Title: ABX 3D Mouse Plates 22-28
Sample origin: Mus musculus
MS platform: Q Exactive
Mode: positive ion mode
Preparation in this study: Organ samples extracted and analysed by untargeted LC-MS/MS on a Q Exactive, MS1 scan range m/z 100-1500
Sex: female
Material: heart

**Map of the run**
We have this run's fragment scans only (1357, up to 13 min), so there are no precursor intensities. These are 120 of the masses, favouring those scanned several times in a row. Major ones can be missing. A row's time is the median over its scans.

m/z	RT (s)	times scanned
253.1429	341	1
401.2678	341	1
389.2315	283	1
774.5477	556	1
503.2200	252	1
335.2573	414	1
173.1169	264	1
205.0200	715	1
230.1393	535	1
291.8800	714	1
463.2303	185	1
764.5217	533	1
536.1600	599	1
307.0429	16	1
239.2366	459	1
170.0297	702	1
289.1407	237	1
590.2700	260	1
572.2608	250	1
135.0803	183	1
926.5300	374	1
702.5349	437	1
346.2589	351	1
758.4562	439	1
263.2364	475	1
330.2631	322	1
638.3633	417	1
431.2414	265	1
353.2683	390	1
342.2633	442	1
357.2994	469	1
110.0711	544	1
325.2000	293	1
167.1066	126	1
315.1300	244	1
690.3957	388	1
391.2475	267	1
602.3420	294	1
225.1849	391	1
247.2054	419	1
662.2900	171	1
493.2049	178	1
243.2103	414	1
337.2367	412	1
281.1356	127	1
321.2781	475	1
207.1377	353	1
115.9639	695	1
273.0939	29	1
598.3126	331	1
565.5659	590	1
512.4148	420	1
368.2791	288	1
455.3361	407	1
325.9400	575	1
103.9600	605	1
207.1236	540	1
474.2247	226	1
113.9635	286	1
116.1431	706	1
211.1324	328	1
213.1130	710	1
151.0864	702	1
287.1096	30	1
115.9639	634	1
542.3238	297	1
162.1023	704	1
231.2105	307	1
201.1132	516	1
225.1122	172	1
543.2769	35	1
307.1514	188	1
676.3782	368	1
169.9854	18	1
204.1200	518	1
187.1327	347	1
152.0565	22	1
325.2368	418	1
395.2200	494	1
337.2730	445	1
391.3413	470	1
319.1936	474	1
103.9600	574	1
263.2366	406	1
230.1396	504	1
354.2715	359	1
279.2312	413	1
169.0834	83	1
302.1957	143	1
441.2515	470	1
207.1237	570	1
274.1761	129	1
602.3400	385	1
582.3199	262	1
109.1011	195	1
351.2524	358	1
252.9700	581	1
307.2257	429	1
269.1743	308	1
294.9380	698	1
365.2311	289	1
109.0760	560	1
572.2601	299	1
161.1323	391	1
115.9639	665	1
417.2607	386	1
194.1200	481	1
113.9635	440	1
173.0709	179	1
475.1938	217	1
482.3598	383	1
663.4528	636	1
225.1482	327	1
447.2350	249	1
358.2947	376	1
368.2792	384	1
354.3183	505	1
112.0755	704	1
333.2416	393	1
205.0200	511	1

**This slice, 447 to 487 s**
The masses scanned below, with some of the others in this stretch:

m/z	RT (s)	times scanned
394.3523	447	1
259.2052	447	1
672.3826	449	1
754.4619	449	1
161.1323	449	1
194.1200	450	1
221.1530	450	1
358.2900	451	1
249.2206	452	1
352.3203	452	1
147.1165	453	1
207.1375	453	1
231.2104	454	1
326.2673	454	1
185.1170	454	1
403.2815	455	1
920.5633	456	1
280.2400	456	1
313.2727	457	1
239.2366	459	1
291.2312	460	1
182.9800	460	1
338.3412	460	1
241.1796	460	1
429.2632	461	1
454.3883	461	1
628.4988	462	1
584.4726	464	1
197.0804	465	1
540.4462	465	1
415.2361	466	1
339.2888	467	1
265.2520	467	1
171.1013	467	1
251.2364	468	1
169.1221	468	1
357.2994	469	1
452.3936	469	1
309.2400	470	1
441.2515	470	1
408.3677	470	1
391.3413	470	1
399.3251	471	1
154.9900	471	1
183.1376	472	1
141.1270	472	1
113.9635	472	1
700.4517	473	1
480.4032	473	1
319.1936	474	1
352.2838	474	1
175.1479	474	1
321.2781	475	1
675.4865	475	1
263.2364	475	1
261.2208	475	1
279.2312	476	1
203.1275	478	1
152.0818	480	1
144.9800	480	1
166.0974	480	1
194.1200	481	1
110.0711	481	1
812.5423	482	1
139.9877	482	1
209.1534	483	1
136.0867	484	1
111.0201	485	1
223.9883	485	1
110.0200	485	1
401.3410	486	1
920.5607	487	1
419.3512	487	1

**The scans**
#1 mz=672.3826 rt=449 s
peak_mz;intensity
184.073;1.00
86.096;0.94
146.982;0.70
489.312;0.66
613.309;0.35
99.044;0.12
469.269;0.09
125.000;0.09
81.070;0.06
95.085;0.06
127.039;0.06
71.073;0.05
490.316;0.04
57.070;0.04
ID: Composition C32H60NNaO10P+; not identified further. Estimated probability 0.99. Likely class: Glycerophospholipids.
Peak assignments: 613.309 = C29H51NaO10P+ (loss of C3H9N) | 489.312 = C29H46O4P+ | 146.982 = C2H5NaO4P+ | 127.039 = C6H7O3+ | 99.044 = C5H7O2+ | 95.085 = C7H11+ | 86.096 = C5H12N+ | 81.070 = C6H9+

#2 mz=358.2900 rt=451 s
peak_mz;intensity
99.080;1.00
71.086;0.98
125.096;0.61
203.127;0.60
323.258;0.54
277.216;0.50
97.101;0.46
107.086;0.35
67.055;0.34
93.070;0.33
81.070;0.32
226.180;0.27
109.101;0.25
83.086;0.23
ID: Small ions: 125.096 C8H13O+, 109.101 C8H13+, 107.086 C8H11+, 99.080 C6H11O+, 97.101 C7H13+, 93.070 C7H9+, 83.086 C6H11+, 81.070 C6H9+, 71.086 C5H11+, 67.055 C5H7+.

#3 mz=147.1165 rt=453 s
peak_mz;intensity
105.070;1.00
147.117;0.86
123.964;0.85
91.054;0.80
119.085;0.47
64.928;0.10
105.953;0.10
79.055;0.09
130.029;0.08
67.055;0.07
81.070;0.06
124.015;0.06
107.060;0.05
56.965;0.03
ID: Composition C11H15+; not identified further. Estimated probability 1.00.
Peak assignments: 147.117 = C11H15+ (precursor) | 119.085 = C9H11+ (loss of C2H4) | 105.070 = C8H9+ (loss of C3H6) | 91.054 = C7H7+ (loss of C4H8) | 81.070 = C6H9+ (loss of C5H6) | 79.055 = C6H7+ (loss of C5H8) | 67.055 = C5H7+ (loss of C6H8)

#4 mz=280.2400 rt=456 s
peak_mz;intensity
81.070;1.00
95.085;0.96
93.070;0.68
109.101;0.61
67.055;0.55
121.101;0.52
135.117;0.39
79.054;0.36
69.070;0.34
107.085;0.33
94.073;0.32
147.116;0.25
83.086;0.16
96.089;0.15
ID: Small ions: 135.117 C10H15+, 121.101 C9H13+, 109.101 C8H13+, 107.085 C8H11+, 95.085 C7H11+, 93.070 C7H9+, 83.086 C6H11+, 81.070 C6H9+, 79.054 C6H7+, 69.070 C5H9+, 67.055 C5H7+.

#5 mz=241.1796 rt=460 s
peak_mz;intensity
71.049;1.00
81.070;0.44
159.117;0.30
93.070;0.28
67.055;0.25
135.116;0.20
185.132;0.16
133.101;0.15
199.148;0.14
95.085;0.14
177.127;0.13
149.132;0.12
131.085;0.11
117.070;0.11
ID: Ion C14H25O3+, likely [M+H]+ of C14H24O3; structure open. Estimated probability 0.84.
Chance of each structure for C14H24O3 [M+H]+: methyl 12-methoxydodeca-9,11-dienoate, COC=CC=CCCCCCCCC(=O)OC 21% | other 79%
Peak assignments: 177.127 = C12H17O+ | 159.117 = C12H15+ | 149.132 = C11H17+ (loss of C3H8O3) | 135.116 = C10H15+ (loss of C4H10O3) | 131.085 = C10H11+ | 117.070 = C9H9+ | 95.085 = C7H11+ (loss of C7H14O3) | 93.070 = C7H9+ (loss of C7H16O3) | 81.070 = C6H9+ (loss of C8H16O3) | 71.049 = C4H7O+ (loss of C10H18O2) | 67.055 = C5H7+ (loss of C9H18O3)

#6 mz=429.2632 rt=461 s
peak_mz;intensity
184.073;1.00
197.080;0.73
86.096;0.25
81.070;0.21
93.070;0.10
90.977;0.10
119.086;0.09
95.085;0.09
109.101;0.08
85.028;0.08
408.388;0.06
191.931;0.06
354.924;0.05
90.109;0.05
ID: Small ions: 119.086 C9H11+, 109.101 C8H13+, 95.085 C7H11+, 93.070 C7H9+, 86.096 C5H12N+, 85.028 C4H5O2+, 81.070 C6H9+.

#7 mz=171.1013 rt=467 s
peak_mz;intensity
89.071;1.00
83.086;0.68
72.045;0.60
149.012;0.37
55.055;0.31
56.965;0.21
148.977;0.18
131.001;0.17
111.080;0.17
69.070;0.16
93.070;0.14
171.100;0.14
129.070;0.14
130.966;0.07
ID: Best ion formula, uncertain: C9H15O3+. This spectrum alone may not be enough to confirm it.

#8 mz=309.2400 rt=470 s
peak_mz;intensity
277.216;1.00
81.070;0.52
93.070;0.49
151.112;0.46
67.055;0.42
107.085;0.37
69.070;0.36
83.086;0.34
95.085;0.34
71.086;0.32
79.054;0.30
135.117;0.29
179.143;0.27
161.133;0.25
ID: Small ions: 107.085 C8H11+, 95.085 C7H11+, 93.070 C7H9+, 83.086 C6H11+, 81.070 C6H9+, 79.054 C6H7+, 71.086 C5H11+, 69.070 C5H9+, 67.055 C5H7+.

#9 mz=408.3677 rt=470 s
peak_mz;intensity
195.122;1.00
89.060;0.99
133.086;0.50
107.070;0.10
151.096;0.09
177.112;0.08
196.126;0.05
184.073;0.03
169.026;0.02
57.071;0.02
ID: Tentatively 2-[2-[2-(2-tetradecoxyethoxy)ethoxy]ethoxy]ethanol, CCCCCCCCCCCCCCOCCOCCOCCOCCO or a related isomer (C22H46O5, [M+NH4]+). Estimated probability 0.64. Likely class: Organooxygen compounds.
Peak assignments: 195.122 = C8H19O5+ | 151.096 = C6H15O4+ | 107.070 = C4H11O3+

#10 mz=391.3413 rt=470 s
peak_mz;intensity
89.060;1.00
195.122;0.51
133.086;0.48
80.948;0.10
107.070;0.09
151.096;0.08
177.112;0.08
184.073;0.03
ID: Comes out with scan 9, and together they fit one molecule, C22H46O5, as [M+NH4]+ there and [M+H]+ here. Likely 2-[2-[2-(2-tetradecoxyethoxy)ethoxy]ethoxy]ethanol, CCCCCCCCCCCCCCOCCOCCOCCOCCO or a close isomer (C22H46O5, [M+H]+). Estimated probability 0.72. Likely class: Organooxygen compounds.
Peak assignments: 195.122 = C8H19O5+ (loss of C14H28) | 151.096 = C6H15O4+ | 107.070 = C4H11O3+

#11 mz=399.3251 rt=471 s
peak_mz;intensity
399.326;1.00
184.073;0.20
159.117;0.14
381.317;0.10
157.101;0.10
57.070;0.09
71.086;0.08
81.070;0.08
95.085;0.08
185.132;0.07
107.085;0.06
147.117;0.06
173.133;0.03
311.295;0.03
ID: Small ions: 173.133 C13H17+, 159.117 C12H15+, 157.101 C12H13+, 147.117 C11H15+, 107.085 C8H11+, 95.085 C7H11+, 81.070 C6H9+, 71.086 C5H11+, 57.070 C4H9+.

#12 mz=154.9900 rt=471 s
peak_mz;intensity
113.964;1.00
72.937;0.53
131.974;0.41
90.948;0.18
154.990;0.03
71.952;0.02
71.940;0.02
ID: Reads as inorganic or metal-containing ion. Estimated probability 0.80.

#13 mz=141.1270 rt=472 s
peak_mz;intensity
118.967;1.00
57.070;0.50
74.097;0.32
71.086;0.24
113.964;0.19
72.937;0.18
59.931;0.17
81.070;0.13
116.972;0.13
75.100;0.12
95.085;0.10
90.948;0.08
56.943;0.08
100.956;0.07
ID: Best ion formula, uncertain: C9H17O+. This spectrum alone may not be enough to confirm it. Some main peaks are unassigned, so the spectrum may be mixed.

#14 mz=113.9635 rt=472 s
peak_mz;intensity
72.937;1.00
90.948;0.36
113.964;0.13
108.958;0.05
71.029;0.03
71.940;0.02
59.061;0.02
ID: Likely iron adduct ion: FeC2H4NO+. Estimated probability 0.97.

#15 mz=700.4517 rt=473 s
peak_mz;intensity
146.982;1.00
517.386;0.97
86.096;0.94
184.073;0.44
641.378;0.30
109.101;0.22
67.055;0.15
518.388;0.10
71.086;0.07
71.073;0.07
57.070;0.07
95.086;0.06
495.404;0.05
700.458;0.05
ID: Probably PC 27:1;O, C35H68NO9P, as [M+Na]+. Estimated probability 0.73.
Peak assignments: 700.458 = C35H68NNaO9P+ (precursor) | 641.378 = C32H59NaO9P+ (loss of C3H9N) | 517.386 = C30H54NaO5+ (loss of C5H14NO4P) | 495.404 = C30H55O5+ | 146.982 = C2H5NaO4P+ | 109.101 = C8H13+ | 95.086 = C7H11+ | 86.096 = C5H12N+ | 71.086 = C5H11+ | 67.055 = C5H7+ | 57.070 = C4H9+

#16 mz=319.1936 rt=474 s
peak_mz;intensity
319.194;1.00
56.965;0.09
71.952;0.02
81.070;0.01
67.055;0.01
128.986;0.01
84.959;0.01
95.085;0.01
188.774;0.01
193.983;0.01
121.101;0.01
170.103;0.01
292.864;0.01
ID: Likely calcium adduct ion: CaC18H31O2+. This scan alone may not settle the call. Estimated probability 0.74.

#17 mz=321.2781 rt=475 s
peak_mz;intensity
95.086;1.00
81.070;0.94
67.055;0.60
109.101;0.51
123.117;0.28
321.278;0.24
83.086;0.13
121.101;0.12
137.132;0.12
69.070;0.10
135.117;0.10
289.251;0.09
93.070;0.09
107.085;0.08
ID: Tentatively the lipid FA 20:2;O methyl ester (C21H38O3, [M+H-H2O]+). Estimated probability 0.84.
Peak assignments: 321.278 = C21H37O2+ (precursor) | 137.132 = C10H17+ (loss of C11H20O2) | 135.117 = C10H15+ (loss of C11H22O2) | 123.117 = C9H15+ (loss of C12H22O2) | 121.101 = C9H13+ | 109.101 = C8H13+ | 107.085 = C8H11+ | 95.086 = C7H11+ | 93.070 = C7H9+ | 83.086 = C6H11+ | 81.070 = C6H9+ | 69.070 = C5H9+ | 67.055 = C5H7+

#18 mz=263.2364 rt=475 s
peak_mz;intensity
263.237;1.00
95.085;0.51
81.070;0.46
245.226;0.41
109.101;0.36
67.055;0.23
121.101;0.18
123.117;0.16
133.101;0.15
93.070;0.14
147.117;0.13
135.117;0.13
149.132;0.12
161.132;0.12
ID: Composition C18H31O+; not identified further. Estimated probability 1.00. Likely class: Fatty Acyls.
Peak assignments: 263.237 = C18H31O+ (precursor) | 245.226 = C18H29+ (loss of H2O) | 161.132 = C12H17+ (loss of C6H14O) | 149.132 = C11H17+ (loss of C7H14O) | 147.117 = C11H15+ (loss of C7H16O) | 135.117 = C10H15+ (loss of C8H16O) | 133.101 = C10H13+ (loss of C8H18O) | 123.117 = C9H15+ (loss of C9H16O) | 121.101 = C9H13+ (loss of C9H18O) | 109.101 = C8H13+ (loss of C10H18O) | 95.085 = C7H11+ (loss of C11H20O) | 93.070 = C7H9+ (loss of C11H22O) | 81.070 = C6H9+ (loss of C12H22O) | 67.055 = C5H7+ (loss of C13H24O)

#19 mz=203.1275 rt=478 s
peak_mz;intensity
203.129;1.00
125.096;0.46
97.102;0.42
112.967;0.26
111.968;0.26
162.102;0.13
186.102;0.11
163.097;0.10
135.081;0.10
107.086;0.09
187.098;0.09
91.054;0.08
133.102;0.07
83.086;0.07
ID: Losses from the precursor: NH3 to 186.102. Small ions: 163.097 C8H11N4+, 162.102 C9H12N3+, 125.096 C8H13O+, 97.102 C7H13+, 83.086 C6H11+.

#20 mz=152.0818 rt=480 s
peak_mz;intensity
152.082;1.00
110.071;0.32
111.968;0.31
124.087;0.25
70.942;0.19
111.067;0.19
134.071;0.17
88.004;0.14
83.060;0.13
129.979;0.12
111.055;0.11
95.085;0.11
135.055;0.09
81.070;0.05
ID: Best ion formula, uncertain: C7H10N3O+. Estimated probability 0.72.
Peak assignments: 152.082 = C7H10N3O+ (precursor) | 135.055 = C7H7N2O+ (loss of NH3) | 134.071 = C7H8N3+ (loss of H2O) | 124.087 = C6H10N3+ (loss of CO) | 111.055 = C5H7N2O+ (loss of C2H3N) | 110.071 = C5H8N3+ (loss of C2H2O) | 83.060 = C4H7N2+ (loss of C3H3NO) | 81.070 = C6H9+ (loss of CHN3O)

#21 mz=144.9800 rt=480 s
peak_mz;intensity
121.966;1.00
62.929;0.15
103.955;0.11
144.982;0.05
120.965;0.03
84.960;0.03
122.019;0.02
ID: Reads as inorganic or metal-containing ion. Estimated probability 0.80.

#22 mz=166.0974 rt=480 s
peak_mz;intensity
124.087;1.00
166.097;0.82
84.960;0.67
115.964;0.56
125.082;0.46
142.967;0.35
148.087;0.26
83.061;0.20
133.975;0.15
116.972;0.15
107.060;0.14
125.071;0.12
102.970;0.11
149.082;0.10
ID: Best ion formula, uncertain: C8H12N3O+.

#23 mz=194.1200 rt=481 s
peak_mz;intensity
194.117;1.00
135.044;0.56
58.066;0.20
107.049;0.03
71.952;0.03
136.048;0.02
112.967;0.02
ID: Ion C11H16NO2+, likely [M+H]+ of C11H15NO2; structure open. Estimated probability 0.87.
Chance of each structure for C11H15NO2 [M+H]+: Butyl 4-aminobenzoate, CCCCOC(=O)c1ccc(N)cc1 36% | pentyl pyridine-4-carboxylate, CCCCCOC(=O)c1ccncc1 4% | other 60%
Peak assignments: 194.117 = C11H16NO2+ (precursor) | 135.044 = C8H7O2+ (loss of C3H9N) | 107.049 = C7H7O+ (loss of C4H9NO) | 58.066 = C3H8N+ (loss of C8H8O2)

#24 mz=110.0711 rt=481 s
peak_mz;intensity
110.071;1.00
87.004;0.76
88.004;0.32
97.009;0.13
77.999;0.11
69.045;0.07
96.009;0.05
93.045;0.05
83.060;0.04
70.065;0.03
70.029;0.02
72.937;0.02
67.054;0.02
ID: Best ion formula, uncertain: C5H8N3+. This spectrum alone may not be enough to confirm it. Some main peaks are unassigned, so the spectrum may be mixed.

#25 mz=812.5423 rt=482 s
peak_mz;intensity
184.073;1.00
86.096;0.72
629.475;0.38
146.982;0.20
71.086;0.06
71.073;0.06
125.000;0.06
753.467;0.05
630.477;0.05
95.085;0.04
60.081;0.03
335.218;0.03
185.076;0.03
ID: Ion C44H79NO10P+, likely [M+H]+ of C44H78NO10P; structure open. Estimated probability 0.71. Likely class: Glycerophospholipids.
Peak assignments: 184.073 = C5H15NO4P+ | 125.000 = C2H6O4P+ | 86.096 = C5H12N+ | 71.086 = C5H11+

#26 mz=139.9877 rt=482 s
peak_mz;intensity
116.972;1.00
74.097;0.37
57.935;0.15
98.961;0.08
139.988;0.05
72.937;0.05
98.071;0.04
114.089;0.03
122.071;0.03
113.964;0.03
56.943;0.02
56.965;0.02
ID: Reads as inorganic or metal-containing ion. This scan alone may not settle the call. Estimated probability 0.78.

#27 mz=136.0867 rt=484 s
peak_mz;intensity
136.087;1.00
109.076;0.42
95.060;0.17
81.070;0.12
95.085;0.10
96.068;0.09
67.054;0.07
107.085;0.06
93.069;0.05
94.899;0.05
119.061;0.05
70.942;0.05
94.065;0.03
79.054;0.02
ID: Composition C7H10N3+; not identified further. Estimated probability 1.00.
Peak assignments: 136.087 = C7H10N3+ (precursor) | 119.061 = C7H7N2+ (loss of NH3) | 109.076 = C6H9N2+ (loss of HCN) | 95.060 = C5H7N2+ (loss of C2H3N) | 94.065 = C6H8N+ (loss of CH2N2) | 81.070 = C6H9+ (loss of CHN3) | 79.054 = C6H7+ (loss of CH3N3) | 67.054 = C5H7+ (loss of C2H3N3)

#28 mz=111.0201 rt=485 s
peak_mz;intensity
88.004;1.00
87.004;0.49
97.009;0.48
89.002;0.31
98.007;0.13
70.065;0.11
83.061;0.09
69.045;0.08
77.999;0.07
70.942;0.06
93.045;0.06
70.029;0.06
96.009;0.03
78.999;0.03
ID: Not annotated.

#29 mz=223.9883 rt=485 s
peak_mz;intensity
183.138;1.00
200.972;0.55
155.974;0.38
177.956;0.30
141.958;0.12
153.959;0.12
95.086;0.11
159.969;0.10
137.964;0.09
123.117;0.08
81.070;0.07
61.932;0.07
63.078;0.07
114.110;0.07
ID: Reads as inorganic or metal-containing ion. This scan alone may not settle the call. Estimated probability 0.78.

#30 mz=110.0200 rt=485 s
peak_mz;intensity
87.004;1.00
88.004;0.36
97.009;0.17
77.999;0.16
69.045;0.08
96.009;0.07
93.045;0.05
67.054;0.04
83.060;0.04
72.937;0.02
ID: Reads as inorganic or metal-containing ion. Estimated probability 0.91.

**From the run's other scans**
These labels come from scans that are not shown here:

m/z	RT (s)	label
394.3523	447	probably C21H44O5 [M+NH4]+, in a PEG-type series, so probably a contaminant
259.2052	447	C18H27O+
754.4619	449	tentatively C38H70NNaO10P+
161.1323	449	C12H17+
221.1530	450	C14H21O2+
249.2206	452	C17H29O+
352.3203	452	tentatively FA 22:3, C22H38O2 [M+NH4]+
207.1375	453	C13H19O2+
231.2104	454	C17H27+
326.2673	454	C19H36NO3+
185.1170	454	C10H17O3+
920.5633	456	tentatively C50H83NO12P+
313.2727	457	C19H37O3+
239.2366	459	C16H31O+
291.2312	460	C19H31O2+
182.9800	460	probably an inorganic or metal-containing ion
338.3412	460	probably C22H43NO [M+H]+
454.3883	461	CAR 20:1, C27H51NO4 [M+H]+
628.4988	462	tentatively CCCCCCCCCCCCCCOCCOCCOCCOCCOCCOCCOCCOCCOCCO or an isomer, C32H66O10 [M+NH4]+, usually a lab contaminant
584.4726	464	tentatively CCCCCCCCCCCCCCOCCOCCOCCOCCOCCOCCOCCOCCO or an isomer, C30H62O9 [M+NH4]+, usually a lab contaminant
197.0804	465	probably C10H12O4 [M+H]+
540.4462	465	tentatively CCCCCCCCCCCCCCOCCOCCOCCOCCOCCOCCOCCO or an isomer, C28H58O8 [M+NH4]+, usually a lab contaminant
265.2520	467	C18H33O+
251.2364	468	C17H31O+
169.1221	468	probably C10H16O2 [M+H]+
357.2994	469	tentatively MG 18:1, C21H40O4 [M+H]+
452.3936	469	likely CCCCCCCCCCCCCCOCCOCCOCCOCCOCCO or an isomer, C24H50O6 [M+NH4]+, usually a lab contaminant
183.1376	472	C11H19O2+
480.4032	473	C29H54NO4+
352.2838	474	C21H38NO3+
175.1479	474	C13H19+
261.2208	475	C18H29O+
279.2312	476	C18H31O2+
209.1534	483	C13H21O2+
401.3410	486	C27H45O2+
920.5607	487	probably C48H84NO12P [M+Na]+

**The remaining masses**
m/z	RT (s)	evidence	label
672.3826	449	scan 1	C32H60NNaO10P+
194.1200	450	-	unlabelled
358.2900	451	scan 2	unlabelled
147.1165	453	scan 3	C11H15+
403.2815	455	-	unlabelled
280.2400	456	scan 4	unlabelled
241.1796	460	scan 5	probably C14H24O3 [M+H]+
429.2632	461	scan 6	unlabelled
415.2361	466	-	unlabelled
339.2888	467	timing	probably [M+H-H2O]+ of the molecule that gives 357.2994 (tentatively MG 18:1)
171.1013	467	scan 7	tentatively C9H15O3+
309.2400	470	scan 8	unlabelled
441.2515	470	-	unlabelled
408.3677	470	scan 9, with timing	probably [M+NH4]+ of the molecule that gives 391.3413 (C22H46O5), usually a lab contaminant
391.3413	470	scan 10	likely 2-[2-[2-(2-tetradecoxyethoxy)ethoxy]ethoxy]ethanol or an isomer, C22H46O5 [M+H]+, usually a lab contaminant
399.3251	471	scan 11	unlabelled
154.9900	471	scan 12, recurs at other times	probably an inorganic or metal-containing ion (perhaps background, or a peak's tail)
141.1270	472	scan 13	tentatively C9H17O+ (the spectrum may be mixed)
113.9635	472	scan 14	probably an iron adduct ion
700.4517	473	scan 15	likely PC 27:1;O, C35H68NO9P [M+Na]+
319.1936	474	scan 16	probably a calcium adduct ion
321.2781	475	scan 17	tentatively FA 20:2;O methyl ester, C21H38O3 [M+H-H2O]+
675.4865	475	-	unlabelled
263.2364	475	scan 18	C18H31O+
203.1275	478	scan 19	unlabelled
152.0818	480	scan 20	tentatively C7H10N3O+
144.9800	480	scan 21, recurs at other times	probably an inorganic or metal-containing ion (perhaps background, or a peak's tail)
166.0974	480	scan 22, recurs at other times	tentatively C8H12N3O+ (perhaps background, or a peak's tail)
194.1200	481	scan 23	probably C11H15NO2 [M+H]+
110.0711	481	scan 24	tentatively C5H8N3+ (the spectrum may be mixed)
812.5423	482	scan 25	probably C44H78NO10P [M+H]+
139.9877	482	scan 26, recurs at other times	probably an inorganic or metal-containing ion (perhaps background, or a peak's tail)
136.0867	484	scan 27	C7H10N3+
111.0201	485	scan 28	unlabelled
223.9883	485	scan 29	probably an inorganic or metal-containing ion
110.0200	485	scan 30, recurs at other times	probably an inorganic or metal-containing ion (perhaps background, or a peak's tail)
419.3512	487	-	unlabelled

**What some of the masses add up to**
- At 469 s, 2 masses probably come from one molecule, tentatively MG 18:1 (C21H40O4): 357.2994 [M+H]+ and 339.2888 [M+H-H2O]+.
- At 470 s, 2 masses probably come from one molecule, likely 2-[2-[2-(2-tetradecoxyethoxy)ethoxy]ethoxy]ethanol or an isomer (C22H46O5), usually a lab contaminant: 391.3413 [M+H]+ and 408.3677 [M+NH4]+.